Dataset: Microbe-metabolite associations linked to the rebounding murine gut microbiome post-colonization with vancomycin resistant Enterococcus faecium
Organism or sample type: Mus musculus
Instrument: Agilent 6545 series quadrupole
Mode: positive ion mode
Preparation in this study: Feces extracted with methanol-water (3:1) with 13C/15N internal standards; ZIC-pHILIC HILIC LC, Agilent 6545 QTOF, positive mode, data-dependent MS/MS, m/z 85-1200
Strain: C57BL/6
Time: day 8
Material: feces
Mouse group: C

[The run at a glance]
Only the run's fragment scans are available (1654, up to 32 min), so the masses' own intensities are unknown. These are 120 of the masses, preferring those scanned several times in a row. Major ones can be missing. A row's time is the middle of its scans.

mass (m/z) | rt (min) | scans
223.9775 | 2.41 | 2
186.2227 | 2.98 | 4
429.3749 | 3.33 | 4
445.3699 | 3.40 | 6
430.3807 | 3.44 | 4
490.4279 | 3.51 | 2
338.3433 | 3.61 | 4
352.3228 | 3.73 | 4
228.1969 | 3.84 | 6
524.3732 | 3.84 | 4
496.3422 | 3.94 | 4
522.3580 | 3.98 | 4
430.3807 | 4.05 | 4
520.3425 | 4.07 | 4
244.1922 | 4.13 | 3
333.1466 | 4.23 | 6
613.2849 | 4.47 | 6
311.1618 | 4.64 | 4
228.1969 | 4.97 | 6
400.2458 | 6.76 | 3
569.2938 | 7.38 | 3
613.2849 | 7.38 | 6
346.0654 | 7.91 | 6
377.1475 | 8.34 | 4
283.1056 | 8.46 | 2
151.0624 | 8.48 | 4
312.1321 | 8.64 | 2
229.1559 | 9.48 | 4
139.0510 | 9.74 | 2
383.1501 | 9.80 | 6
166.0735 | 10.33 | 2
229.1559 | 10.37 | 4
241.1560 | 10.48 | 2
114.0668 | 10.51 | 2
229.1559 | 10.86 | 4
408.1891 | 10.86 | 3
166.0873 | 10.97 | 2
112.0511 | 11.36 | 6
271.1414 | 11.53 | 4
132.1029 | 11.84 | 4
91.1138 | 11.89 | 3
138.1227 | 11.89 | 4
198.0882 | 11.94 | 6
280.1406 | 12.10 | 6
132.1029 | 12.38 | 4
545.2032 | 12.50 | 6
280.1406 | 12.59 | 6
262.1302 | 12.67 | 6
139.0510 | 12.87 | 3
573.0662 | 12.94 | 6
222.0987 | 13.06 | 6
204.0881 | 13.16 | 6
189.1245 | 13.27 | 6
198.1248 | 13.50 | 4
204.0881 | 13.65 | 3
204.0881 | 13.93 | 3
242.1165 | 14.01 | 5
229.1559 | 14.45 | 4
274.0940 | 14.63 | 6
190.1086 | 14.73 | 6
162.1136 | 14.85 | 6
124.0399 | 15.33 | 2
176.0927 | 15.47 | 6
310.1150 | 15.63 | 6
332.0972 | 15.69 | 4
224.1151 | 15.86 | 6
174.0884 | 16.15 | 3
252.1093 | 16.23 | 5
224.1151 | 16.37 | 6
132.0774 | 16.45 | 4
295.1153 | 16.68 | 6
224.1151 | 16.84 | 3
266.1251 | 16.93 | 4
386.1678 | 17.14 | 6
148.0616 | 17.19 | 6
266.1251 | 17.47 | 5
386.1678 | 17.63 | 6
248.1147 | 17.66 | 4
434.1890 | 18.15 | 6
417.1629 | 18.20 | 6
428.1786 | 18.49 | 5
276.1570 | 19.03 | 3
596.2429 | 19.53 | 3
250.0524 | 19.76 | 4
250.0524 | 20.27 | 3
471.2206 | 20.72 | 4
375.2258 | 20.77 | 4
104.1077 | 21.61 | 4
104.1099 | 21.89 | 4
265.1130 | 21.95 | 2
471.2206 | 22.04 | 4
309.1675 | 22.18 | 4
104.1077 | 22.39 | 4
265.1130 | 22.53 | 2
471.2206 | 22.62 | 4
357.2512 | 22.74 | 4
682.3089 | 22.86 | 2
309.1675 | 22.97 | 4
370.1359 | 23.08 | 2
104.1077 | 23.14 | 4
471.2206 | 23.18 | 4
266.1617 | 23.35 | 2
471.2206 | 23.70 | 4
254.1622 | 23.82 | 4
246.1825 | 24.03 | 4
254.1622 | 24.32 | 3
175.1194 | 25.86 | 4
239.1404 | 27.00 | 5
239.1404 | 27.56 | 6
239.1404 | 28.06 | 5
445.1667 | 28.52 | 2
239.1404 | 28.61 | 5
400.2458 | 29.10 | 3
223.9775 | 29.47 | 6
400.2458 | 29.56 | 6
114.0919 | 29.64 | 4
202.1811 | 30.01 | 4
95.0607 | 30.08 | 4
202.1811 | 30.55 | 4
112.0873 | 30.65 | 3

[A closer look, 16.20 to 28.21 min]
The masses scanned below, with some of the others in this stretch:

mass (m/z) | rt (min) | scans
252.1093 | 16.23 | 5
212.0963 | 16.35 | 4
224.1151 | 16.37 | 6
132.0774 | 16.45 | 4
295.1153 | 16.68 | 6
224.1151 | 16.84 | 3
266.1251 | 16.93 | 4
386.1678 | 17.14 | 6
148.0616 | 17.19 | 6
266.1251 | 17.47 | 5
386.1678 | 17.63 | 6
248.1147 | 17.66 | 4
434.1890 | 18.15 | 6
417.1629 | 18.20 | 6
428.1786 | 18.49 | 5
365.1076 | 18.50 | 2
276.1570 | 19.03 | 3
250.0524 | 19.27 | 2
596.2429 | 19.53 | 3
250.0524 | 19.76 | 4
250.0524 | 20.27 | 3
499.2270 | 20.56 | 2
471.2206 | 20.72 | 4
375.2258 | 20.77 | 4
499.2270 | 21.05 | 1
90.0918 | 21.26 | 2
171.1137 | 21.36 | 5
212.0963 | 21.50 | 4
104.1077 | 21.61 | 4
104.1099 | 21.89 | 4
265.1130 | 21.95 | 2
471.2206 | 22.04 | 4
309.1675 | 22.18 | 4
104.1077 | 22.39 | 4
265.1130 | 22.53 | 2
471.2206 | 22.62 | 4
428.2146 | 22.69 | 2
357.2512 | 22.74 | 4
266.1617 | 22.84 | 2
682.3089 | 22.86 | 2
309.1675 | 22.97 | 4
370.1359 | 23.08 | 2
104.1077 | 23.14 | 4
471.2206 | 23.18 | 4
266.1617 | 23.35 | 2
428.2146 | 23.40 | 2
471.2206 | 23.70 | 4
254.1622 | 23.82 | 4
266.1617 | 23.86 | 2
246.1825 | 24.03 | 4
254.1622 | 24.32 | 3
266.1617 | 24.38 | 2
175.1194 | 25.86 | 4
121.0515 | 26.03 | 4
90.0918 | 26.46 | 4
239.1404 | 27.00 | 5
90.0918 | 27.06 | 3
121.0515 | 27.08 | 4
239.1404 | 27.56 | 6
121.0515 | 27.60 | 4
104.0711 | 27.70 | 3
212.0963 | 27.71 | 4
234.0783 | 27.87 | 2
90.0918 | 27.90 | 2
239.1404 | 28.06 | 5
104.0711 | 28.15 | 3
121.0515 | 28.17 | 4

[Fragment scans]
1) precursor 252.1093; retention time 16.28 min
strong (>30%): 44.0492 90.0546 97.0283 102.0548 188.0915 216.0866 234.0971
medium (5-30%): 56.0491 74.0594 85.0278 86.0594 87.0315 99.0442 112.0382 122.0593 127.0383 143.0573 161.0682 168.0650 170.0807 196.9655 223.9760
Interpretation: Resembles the [M+H]+ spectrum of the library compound (CC(C)(C)C(N)C(=O)OCC(=O)C(O)C(O)C(O)CO, m/z 294.1547); the precursor differs by -C3H6. (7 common, 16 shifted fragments) So [M+H]+ of C9H17NO7. Treat the relationship as a lead only.
Peak assignments: m/z 44.0492 C2H6N+ | m/z 56.0491 C3H6N+ | m/z 74.0594 C3H8NO+ | m/z 85.0278 C4H5O2+ | m/z 86.0594 C4H8NO+ | m/z 90.0546 C3H8NO2+ | m/z 97.0283 C5H5O2+ | m/z 102.0548 C4H8NO2+ | m/z 122.0593 C7H8NO+ | m/z 168.0650 C8H10NO3+ | m/z 170.0807 C8H12NO3+ | m/z 188.0915 C8H14NO4+ (loss of CH2O2 + H2O) | m/z 216.0866 C9H14NO5+ (loss of 2 H2O) | m/z 234.0971 C9H16NO6+ (loss of H2O)

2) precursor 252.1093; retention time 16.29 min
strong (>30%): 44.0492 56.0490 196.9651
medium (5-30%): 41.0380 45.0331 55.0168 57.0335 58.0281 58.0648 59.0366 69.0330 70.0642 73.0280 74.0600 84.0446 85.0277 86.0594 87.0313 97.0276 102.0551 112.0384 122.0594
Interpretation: Ion C9H18NO7+, likely [M+H]+ of C9H17NO7; structure open.
Peak assignments: m/z 41.0380 C3H5+ | m/z 44.0492 C2H6N+ | m/z 45.0331 C2H5O+ | m/z 55.0168 C3H3O+ | m/z 56.0490 C3H6N+ | m/z 57.0335 C3H5O+ | m/z 58.0281 C2H4NO+ | m/z 58.0648 C3H8N+ | m/z 69.0330 C4H5O+ | m/z 70.0642 C4H8N+ | m/z 73.0280 C3H5O2+ | m/z 74.0600 C3H8NO+ | m/z 84.0446 C4H6NO+ | m/z 85.0277 C4H5O2+ | m/z 86.0594 C4H8NO+ | m/z 97.0276 C5H5O2+ | m/z 102.0551 C4H8NO2+ | m/z 112.0384 C5H6NO2+ | m/z 122.0594 C7H8NO+
Ranked candidates for C9H17NO7 [M+H]+: CC(OC(C(N)C=O)C(O)C(O)CO)C(=O)O 0.15 | CC(NC(C=O)C(O)C(O)C(O)CO)C(=O)O 0.10 | N-(1-deoxy-fructopyranos-1-yl)-alanine betaine, CC(NCC1(O)OCC(O)C(O)C1O)C(=O)O 0.04 | none of these 0.71

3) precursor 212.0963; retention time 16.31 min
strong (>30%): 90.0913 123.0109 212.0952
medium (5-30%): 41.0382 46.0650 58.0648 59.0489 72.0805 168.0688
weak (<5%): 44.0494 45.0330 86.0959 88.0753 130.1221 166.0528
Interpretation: Ion formula C7H18NO4S+; adduct and structure open.
Peak assignments: m/z 41.0382 C3H5+ | m/z 45.0330 C2H5O+ | m/z 46.0650 C2H8N+ | m/z 58.0648 C3H8N+ | m/z 59.0489 C3H7O+ | m/z 72.0805 C4H10N+ | m/z 88.0753 C4H10NO+ | m/z 90.0913 C4H12NO+ | m/z 123.0109 C3H7O3S+ (loss of C4H11NO) | m/z 168.0688 C5H14NO3S+ (loss of C2H4O) | m/z 212.0952 precursor

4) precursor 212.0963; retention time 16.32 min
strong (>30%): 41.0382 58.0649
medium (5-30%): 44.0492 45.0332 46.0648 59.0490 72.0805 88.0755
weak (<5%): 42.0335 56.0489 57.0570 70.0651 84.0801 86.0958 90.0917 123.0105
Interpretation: Ion formula C7H18NO4S+; adduct and structure open. Class: Organic sulfonic acids and derivatives.
Peak assignments: m/z 41.0382 C3H5+ | m/z 44.0492 C2H6N+ | m/z 45.0332 C2H5O+ | m/z 46.0648 C2H8N+ | m/z 58.0649 C3H8N+ | m/z 59.0490 C3H7O+ | m/z 70.0651 C4H8N+ | m/z 72.0805 C4H10N+ | m/z 88.0755 C4H10NO+ | m/z 123.0105 C3H7O3S+ (loss of C4H11NO)

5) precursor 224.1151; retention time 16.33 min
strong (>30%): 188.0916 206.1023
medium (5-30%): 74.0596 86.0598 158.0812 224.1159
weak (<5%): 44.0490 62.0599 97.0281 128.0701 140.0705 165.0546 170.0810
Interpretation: Ion C8H18NO6+, likely [M+H]+ of C8H17NO6; structure open. Class: Organooxygen compounds.
Peak assignments: m/z 62.0599 C2H8NO+ | m/z 74.0596 C3H8NO+ | m/z 86.0598 C4H8NO+ | m/z 158.0812 C7H12NO3+ | m/z 188.0916 C8H14NO4+ (loss of 2 H2O) | m/z 206.1023 C8H16NO5+ (loss of H2O)
Ranked candidates for C8H17NO6 [M+H]+: O=CC(NCCO)C(O)C(O)C(O)CO (in silico) 0.12 | 3-(2-hydroxyethylamino)-6-(hydroxymethyl)oxane-2,4,5-triol, OCCNC1C(O)OC(CO)C(O)C1O 0.07 | OCCNCC1OC(O)(CO)C(O)C1O 0.04 | none of these 0.77

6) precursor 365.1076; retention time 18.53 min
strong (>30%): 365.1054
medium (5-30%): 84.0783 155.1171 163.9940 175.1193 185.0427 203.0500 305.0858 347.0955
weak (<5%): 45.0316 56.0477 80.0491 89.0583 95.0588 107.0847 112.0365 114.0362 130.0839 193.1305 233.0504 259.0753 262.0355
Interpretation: Ion C12H22NaO11+, likely [M+Na]+ of C12H22O11; structure open.

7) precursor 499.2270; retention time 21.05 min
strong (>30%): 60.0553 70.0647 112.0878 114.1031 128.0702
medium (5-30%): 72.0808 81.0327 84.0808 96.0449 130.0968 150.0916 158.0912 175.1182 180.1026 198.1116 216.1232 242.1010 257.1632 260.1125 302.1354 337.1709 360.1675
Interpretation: Best ion formula, uncertain: C18H35N4O12+.
Peak assignments: m/z 70.0647 C4H8N+ | m/z 72.0808 C4H10N+ | m/z 81.0327 C5H5O+ | m/z 84.0808 C5H10N+ | m/z 96.0449 C5H6NO+ | m/z 114.1031 C5H12N3+ | m/z 128.0702 C6H10NO2+ | m/z 130.0968 C5H12N3O+ | m/z 150.0916 C9H12NO+ | m/z 158.0912 C6H12N3O2+ | m/z 175.1182 C6H15N4O2+ | m/z 180.1026 C10H14NO2+ | m/z 198.1116 C10H16NO3+ | m/z 216.1232 C10H18NO4+ | m/z 260.1125 C11H18NO6+ | m/z 337.1709 C12H25N4O7+
Ranked candidates for C18H34N4O12 [M+H]+: NC(N)=NCCCC(NCC1(O)OCC(O)C(OC2OC(CO)C(O)C(O)C2O)C1O)C(=O)O 0.17 | N2-Maltulosylarginine, N=C(N)NCCCC(NCC1(O)OCC(OC2OC(CO)C(O)C(O)C2O)C(O)C1O)C(=O)O 0.04 | none of these 0.79

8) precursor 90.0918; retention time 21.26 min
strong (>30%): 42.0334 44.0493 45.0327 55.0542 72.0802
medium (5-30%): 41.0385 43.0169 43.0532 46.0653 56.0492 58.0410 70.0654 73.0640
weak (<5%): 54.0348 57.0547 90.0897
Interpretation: Tentatively Dimethylethanolamine, CN(C)CCO (C4H11NO, [M+H]+).
Peak assignments: m/z 41.0385 C3H5+ | m/z 42.0334 C2H4N+ | m/z 43.0169 C2H3O+ | m/z 43.0532 C3H7+ (loss of CH5NO) | m/z 44.0493 C2H6N+ (loss of C2H6O) | m/z 45.0327 C2H5O+ (loss of C2H7N) | m/z 46.0653 C2H8N+ (loss of C2H4O) | m/z 55.0542 C4H7+ (loss of H2O + NH3) | m/z 56.0492 C3H6N+ | m/z 72.0802 C4H10N+ (loss of H2O) | m/z 73.0640 C4H9O+ (loss of NH3)
Ranked candidates for C4H11NO [M+H]+: Dimethylethanolamine, CN(C)CCO 0.57 | 3-aminobutan-2-ol, CC(N)C(C)O 0.15 | none of these 0.28

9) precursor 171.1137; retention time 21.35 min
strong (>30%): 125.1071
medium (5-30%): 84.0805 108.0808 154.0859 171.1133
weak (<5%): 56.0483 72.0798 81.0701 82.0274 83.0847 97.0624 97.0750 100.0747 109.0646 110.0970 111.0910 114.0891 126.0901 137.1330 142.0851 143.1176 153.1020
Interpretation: Ion C8H15N2O2+, likely [M+H]+ of C8H14N2O2; structure open. Class: Carboxylic acids and derivatives.
Peak assignments: m/z 83.0847 C6H11+ (loss of C2H4N2O2) | m/z 84.0805 C5H10N+ (loss of C3H5NO2) | m/z 108.0808 C7H10N+ (loss of CH5NO2) | m/z 125.1071 C7H13N2+ (loss of CH2O2) | m/z 143.1176 C7H15N2O+ (loss of CO) | m/z 154.0859 C8H12NO2+ (loss of NH3) | m/z 171.1133 precursor

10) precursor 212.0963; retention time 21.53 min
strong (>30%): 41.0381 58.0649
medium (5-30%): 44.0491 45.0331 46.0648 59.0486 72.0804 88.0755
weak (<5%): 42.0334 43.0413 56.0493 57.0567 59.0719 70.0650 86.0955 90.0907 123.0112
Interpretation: Likely C[N+](C)(CCO)CCCS(=O)(=O)[O-] (C7H18NO4S, [M]+).
Peak assignments: m/z 41.0381 C3H5+ | m/z 44.0491 C2H6N+ | m/z 45.0331 C2H5O+ | m/z 46.0648 C2H8N+ | m/z 58.0649 C3H8N+ dimethyliminium | m/z 59.0486 C3H7O+ | m/z 70.0650 C4H8N+ | m/z 72.0804 C4H10N+ | m/z 88.0755 C4H10NO+ | m/z 123.0112 C3H7O3S+ (loss of C4H11NO)
Ranked candidates for C7H17NO4S [M]+: C[N+](C)(CCO)CCCS(=O)(=O)[O-] 0.81 | none of these 0.19

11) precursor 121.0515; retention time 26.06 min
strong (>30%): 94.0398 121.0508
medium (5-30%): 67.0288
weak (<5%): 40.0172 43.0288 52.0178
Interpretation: Likely Purine, c1ncc2nc[nH]c2n1 (C5H4N4, [M+H]+).
Peak assignments: m/z 52.0178 C3H2N+ (loss of C2H3N3) | m/z 67.0288 C3H3N2+ (loss of C2H2N2) | m/z 94.0398 C4H4N3+ (loss of HCN) | m/z 121.0508 precursor
Ranked candidates for C5H4N4 [M+H]+: Purine, c1ncc2nc[nH]c2n1 0.86 | none of these 0.14

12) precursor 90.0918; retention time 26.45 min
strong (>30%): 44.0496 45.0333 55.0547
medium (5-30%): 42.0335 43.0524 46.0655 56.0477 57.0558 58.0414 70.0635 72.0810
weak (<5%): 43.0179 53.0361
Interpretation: Tentatively Dimethylethanolamine, CN(C)CCO (C4H11NO, [M+H]+).
Peak assignments: m/z 42.0335 C2H4N+ | m/z 43.0179 C2H3O+ | m/z 44.0496 C2H6N+ (loss of C2H6O) | m/z 45.0333 C2H5O+ (loss of C2H7N) | m/z 46.0655 C2H8N+ (loss of C2H4O) | m/z 55.0547 C4H7+ (loss of H2O + NH3) | m/z 72.0810 C4H10N+ (loss of H2O)
Ranked candidates for C4H11NO [M+H]+: Dimethylethanolamine, CN(C)CCO 0.57 | 3-aminobutan-2-ol, CC(N)C(C)O 0.15 | none of these 0.28

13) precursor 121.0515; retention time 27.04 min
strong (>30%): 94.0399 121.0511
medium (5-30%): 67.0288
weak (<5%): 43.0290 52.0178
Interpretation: Likely Purine, c1ncc2nc[nH]c2n1 (C5H4N4, [M+H]+).
Peak assignments: m/z 52.0178 C3H2N+ (loss of C2H3N3) | m/z 67.0288 C3H3N2+ (loss of C2H2N2) | m/z 94.0399 C4H4N3+ (loss of HCN) | m/z 121.0511 precursor
Ranked candidates for C5H4N4 [M+H]+: Purine, c1ncc2nc[nH]c2n1 0.86 | none of these 0.14

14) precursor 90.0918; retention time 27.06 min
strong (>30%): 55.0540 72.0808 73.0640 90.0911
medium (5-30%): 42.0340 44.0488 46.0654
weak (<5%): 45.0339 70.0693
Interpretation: Tentatively Dimethylethanolamine, CN(C)CCO (C4H11NO, [M+H]+).
Peak assignments: m/z 42.0340 C2H4N+ | m/z 44.0488 C2H6N+ (loss of C2H6O) | m/z 46.0654 C2H8N+ (loss of C2H4O) | m/z 55.0540 C4H7+ (loss of H2O + NH3) | m/z 72.0808 C4H10N+ (loss of H2O) | m/z 73.0640 C4H9O+ (loss of NH3) | m/z 90.0911 precursor
Ranked candidates for C4H11NO [M+H]+: Dimethylethanolamine, CN(C)CCO 0.54 | 3-aminobutan-2-ol, CC(N)C(C)O 0.15 | none of these 0.31

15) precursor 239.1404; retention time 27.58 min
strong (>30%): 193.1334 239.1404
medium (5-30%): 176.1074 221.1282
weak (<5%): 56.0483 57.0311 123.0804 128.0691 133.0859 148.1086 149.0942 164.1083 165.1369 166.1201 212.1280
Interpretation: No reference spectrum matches. Ranked ion formulas (unconfirmed): C12H19N2O3+ 0.96. Top candidate: [M+H]+ of C12H18N2O3. If C12H19N2O3+: assigned product ions: 221.1282 C12H17N2O2+, 212.1280 C11H18NO3+, 193.1334 C11H17N2O+, 176.1074 C11H14NO+. Precursor loses H2O to 221.1282, CH2O2 to 193.1334.

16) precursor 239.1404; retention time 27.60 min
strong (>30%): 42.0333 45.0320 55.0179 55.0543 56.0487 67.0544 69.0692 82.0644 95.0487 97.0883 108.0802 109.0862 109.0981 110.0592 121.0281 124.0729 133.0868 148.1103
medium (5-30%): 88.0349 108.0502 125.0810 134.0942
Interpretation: Best ion formula, uncertain: C12H19N2O3+.
Peak assignments: m/z 42.0333 C2H4N+ | m/z 55.0179 C3H3O+ | m/z 55.0543 C4H7+ | m/z 56.0487 C3H6N+ | m/z 67.0544 C5H7+ | m/z 69.0692 C5H9+ | m/z 82.0644 C5H8N+ | m/z 95.0487 C6H7O+ | m/z 108.0802 C7H10N+ | m/z 110.0592 C6H8NO+ | m/z 121.0281 C7H5O2+
Ranked candidates for C12H18N2O3 [M+H]+: Nealbarbital, C=CCC1(CC(C)(C)C)C(=O)NC(=O)NC1=O 0.35 | CC(C)C=CC1(C(C)C)C(=O)NC(=O)NC1=O 0.04 | none of these 0.61

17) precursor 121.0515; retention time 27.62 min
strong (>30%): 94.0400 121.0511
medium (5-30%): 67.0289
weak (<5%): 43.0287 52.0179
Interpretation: Likely Purine, c1ncc2nc[nH]c2n1 (C5H4N4, [M+H]+).
Peak assignments: m/z 52.0179 C3H2N+ (loss of C2H3N3) | m/z 67.0289 C3H3N2+ (loss of C2H2N2) | m/z 94.0400 C4H4N3+ (loss of HCN) | m/z 121.0511 precursor
Ranked candidates for C5H4N4 [M+H]+: Purine, c1ncc2nc[nH]c2n1 0.86 | none of these 0.14

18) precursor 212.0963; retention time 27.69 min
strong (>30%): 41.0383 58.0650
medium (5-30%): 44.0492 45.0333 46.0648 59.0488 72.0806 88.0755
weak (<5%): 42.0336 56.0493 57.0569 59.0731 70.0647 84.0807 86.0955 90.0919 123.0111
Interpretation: Likely C[N+](C)(CCO)CCCS(=O)(=O)[O-] (C7H18NO4S, [M]+). Class: Organic sulfonic acids and derivatives.
Peak assignments: m/z 41.0383 C3H5+ | m/z 42.0336 C2H4N+ | m/z 44.0492 C2H6N+ | m/z 45.0333 C2H5O+ | m/z 46.0648 C2H8N+ | m/z 58.0650 C3H8N+ dimethyliminium | m/z 59.0488 C3H7O+ | m/z 70.0647 C4H8N+ | m/z 72.0806 C4H10N+ | m/z 88.0755 C4H10NO+ | m/z 123.0111 C3H7O3S+ (loss of C4H11NO)
Ranked candidates for C7H17NO4S [M]+: C[N+](C)(CCO)CCCS(=O)(=O)[O-] 0.81 | none of these 0.19

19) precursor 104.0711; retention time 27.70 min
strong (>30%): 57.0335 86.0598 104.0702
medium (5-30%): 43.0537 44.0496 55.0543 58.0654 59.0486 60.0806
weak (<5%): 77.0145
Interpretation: Tentatively 3-aminoisobutanoic acid, CC(CN)C(=O)O or a related isomer (C4H9NO2, [M+H]+).
Peak assignments: m/z 43.0537 C3H7+ (loss of CH3NO2) | m/z 44.0496 C2H6N+ (loss of C2H4O2) | m/z 57.0335 C3H5O+ (loss of CH5NO) | m/z 58.0654 C3H8N+ (loss of CH2O2) | m/z 59.0486 C3H7O+ (loss of CH3NO) | m/z 60.0806 C3H10N+ (loss of CO2) | m/z 86.0598 C4H8NO+ (loss of H2O) | m/z 104.0702 precursor
Ranked candidates for C4H9NO2 [M+H]+: 3-aminoisobutanoic acid, CC(CN)C(=O)O 0.39 | none of these 0.61

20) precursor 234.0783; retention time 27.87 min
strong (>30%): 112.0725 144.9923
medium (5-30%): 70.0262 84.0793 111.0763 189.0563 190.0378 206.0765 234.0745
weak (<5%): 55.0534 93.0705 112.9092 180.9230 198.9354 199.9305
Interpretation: Ion C7H17NNaO4S+, likely [M+Na]+ of C7H17NO4S; structure open. Class: Organic sulfonic acids and derivatives.
Peak assignments: m/z 70.0262 CH5NNaO+ | m/z 112.0725 C4H11NNaO+ | m/z 144.9923 C3H6NaO3S+ (loss of C4H11NO) | m/z 189.0563 C6H14NaO3S+ (loss of CH3NO) | m/z 234.0745 precursor
Ranked candidates for C7H17NO4S [M+Na]+: C[N+](C)(CCO)CCCS(=O)(=O)[O-] 0.31 | none of these 0.69

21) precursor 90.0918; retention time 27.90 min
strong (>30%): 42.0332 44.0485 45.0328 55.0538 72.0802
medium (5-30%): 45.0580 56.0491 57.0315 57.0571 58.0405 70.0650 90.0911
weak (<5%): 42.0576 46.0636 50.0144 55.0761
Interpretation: Tentatively Dimethylethanolamine, CN(C)CCO (C4H11NO, [M+H]+).
Peak assignments: m/z 42.0332 C2H4N+ | m/z 44.0485 C2H6N+ (loss of C2H6O) | m/z 45.0328 C2H5O+ (loss of C2H7N) | m/z 55.0538 C4H7+ (loss of H2O + NH3) | m/z 56.0491 C3H6N+ | m/z 72.0802 C4H10N+ (loss of H2O) | m/z 90.0911 precursor
Ranked candidates for C4H11NO [M+H]+: Dimethylethanolamine, CN(C)CCO 0.56 | 3-aminobutan-2-ol, CC(N)C(C)O 0.15 | none of these 0.29

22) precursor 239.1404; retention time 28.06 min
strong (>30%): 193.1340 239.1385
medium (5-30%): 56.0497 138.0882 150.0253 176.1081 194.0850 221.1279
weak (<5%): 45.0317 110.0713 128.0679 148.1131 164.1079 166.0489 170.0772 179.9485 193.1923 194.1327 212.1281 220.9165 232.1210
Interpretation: Ion C12H19N2O3+, likely [M+H]+ of C12H18N2O3; structure open. This scan alone may not settle the call.
Peak assignments: m/z 56.0497 C3H6N+ | m/z 193.1340 C11H17N2O+ (loss of CH2O2) | m/z 212.1281 C11H18NO3+ (loss of HCN) | m/z 221.1279 C12H17N2O2+ (loss of H2O) | m/z 239.1385 precursor

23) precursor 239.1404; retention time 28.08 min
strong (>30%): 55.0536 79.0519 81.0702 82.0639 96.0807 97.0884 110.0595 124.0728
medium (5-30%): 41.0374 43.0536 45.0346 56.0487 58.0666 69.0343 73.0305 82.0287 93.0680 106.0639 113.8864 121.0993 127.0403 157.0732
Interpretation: Best ion formula, uncertain: C12H19N2O3+.

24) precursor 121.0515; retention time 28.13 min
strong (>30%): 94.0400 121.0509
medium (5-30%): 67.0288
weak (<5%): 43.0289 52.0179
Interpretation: Likely Purine, c1ncc2nc[nH]c2n1 (C5H4N4, [M+H]+).
Peak assignments: m/z 52.0179 C3H2N+ (loss of C2H3N3) | m/z 67.0288 C3H3N2+ (loss of C2H2N2) | m/z 94.0400 C4H4N3+ (loss of HCN) | m/z 121.0509 precursor
Ranked candidates for C5H4N4 [M+H]+: Purine, c1ncc2nc[nH]c2n1 0.86 | none of these 0.14

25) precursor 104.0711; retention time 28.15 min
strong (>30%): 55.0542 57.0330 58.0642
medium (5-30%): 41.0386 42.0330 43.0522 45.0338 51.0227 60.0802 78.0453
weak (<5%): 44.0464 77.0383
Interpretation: Likely 3-aminoisobutanoic acid, CC(CN)C(=O)O or a close isomer (C4H9NO2, [M+H]+). Class: Carboxylic acids and derivatives.
Peak assignments: m/z 41.0386 C3H5+ (loss of CH5NO2) | m/z 42.0330 C2H4N+ (loss of C2H6O2) | m/z 45.0338 C2H5O+ (loss of C2H5NO) | m/z 51.0227 C4H3+ (loss of 2 H2O + NH3) | m/z 57.0330 C3H5O+ (loss of CH5NO) | m/z 58.0642 C3H8N+ (loss of CH2O2) | m/z 60.0802 C3H10N+ (loss of CO2)
Ranked candidates for C4H9NO2 [M+H]+: 3-aminoisobutanoic acid, CC(CN)C(=O)O 0.45 | none of these 0.55

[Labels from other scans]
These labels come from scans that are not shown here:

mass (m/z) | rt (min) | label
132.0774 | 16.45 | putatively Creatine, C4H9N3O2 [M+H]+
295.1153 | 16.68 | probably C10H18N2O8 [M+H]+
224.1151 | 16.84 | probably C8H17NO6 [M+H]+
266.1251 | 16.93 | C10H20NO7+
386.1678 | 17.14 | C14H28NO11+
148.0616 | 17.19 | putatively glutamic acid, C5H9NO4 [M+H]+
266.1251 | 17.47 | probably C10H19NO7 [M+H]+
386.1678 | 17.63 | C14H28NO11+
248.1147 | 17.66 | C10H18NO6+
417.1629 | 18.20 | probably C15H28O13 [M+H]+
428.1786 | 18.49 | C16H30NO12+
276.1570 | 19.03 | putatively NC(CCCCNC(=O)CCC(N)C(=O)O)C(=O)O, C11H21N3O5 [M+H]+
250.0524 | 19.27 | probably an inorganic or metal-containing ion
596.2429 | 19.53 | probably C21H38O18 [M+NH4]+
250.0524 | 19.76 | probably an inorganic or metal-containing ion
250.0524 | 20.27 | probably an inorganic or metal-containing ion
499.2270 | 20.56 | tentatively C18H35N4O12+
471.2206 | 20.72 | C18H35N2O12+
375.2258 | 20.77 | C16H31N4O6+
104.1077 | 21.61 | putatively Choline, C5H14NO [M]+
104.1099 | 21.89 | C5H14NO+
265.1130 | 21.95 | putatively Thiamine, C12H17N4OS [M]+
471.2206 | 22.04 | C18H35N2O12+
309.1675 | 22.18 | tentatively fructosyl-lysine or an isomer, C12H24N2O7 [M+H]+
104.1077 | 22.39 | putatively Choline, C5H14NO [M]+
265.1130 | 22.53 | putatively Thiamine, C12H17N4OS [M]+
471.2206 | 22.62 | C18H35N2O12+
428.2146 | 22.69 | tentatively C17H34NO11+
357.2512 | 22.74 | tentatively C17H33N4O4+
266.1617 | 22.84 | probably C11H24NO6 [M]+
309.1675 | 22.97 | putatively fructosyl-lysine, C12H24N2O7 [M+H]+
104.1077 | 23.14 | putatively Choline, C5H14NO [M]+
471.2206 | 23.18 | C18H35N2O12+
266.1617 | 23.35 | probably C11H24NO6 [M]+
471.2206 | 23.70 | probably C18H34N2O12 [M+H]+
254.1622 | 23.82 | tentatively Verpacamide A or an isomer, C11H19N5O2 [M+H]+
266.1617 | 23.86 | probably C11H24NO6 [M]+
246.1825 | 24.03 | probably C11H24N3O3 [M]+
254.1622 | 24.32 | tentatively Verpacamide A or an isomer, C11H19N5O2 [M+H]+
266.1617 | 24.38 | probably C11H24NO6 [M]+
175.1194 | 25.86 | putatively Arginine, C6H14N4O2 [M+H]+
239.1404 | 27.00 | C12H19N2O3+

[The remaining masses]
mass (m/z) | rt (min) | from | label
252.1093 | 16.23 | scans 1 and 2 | probably C9H17NO7 [M+H]+
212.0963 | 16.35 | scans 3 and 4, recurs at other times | C7H18NO4S+ (perhaps background, or a peak's tail)
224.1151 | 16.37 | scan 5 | probably C8H17NO6 [M+H]+
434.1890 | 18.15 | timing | probably [M+NH4]+ of the molecule that gives 417.1629 (C15H28O13)
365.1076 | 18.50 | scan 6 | probably C12H22O11 [M+Na]+
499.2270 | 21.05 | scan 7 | tentatively C18H35N4O12+
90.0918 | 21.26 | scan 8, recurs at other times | tentatively Dimethylethanolamine, C4H11NO [M+H]+ (perhaps background, or a peak's tail)
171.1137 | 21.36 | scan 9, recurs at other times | probably C8H14N2O2 [M+H]+ (perhaps background, or a peak's tail)
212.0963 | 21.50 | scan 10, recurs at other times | likely C[N+](C)(CCO)CCCS(=O)(=O)[O-], C7H18NO4S [M]+, usually a lab contaminant (perhaps background, or a peak's tail)
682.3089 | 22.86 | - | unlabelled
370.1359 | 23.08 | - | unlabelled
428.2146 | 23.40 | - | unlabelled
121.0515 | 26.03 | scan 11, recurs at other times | likely Purine, C5H4N4 [M+H]+ (perhaps background, or a peak's tail)
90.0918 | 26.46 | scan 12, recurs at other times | tentatively Dimethylethanolamine, C4H11NO [M+H]+ (perhaps background, or a peak's tail)
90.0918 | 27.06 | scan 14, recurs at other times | tentatively Dimethylethanolamine, C4H11NO [M+H]+ (perhaps background, or a peak's tail)
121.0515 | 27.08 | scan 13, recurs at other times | likely Purine, C5H4N4 [M+H]+ (perhaps background, or a peak's tail)
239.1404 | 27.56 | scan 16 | tentatively C12H19N2O3+
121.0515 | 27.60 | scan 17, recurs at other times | likely Purine, C5H4N4 [M+H]+ (perhaps background, or a peak's tail)
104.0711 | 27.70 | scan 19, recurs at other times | tentatively 3-aminoisobutanoic acid or an isomer, C4H9NO2 [M+H]+ (perhaps background, or a peak's tail)
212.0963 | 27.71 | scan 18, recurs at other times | likely C[N+](C)(CCO)CCCS(=O)(=O)[O-], C7H18NO4S [M]+, usually a lab contaminant (perhaps background, or a peak's tail)
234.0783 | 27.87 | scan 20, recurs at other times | probably C7H17NO4S [M+Na]+ (perhaps background, or a peak's tail)
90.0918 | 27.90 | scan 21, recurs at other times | tentatively Dimethylethanolamine, C4H11NO [M+H]+ (perhaps background, or a peak's tail)
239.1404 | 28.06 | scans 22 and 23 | probably C12H18N2O3 [M+H]+
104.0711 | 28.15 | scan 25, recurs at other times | likely 3-aminoisobutanoic acid or an isomer, C4H9NO2 [M+H]+ (perhaps background, or a peak's tail)
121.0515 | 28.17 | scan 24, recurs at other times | likely Purine, C5H4N4 [M+H]+ (perhaps background, or a peak's tail)

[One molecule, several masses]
- At 18.20 min, 2 masses probably come from one molecule, C15H28O13: 417.1629 [M+H]+ and 434.1890 [M+NH4]+.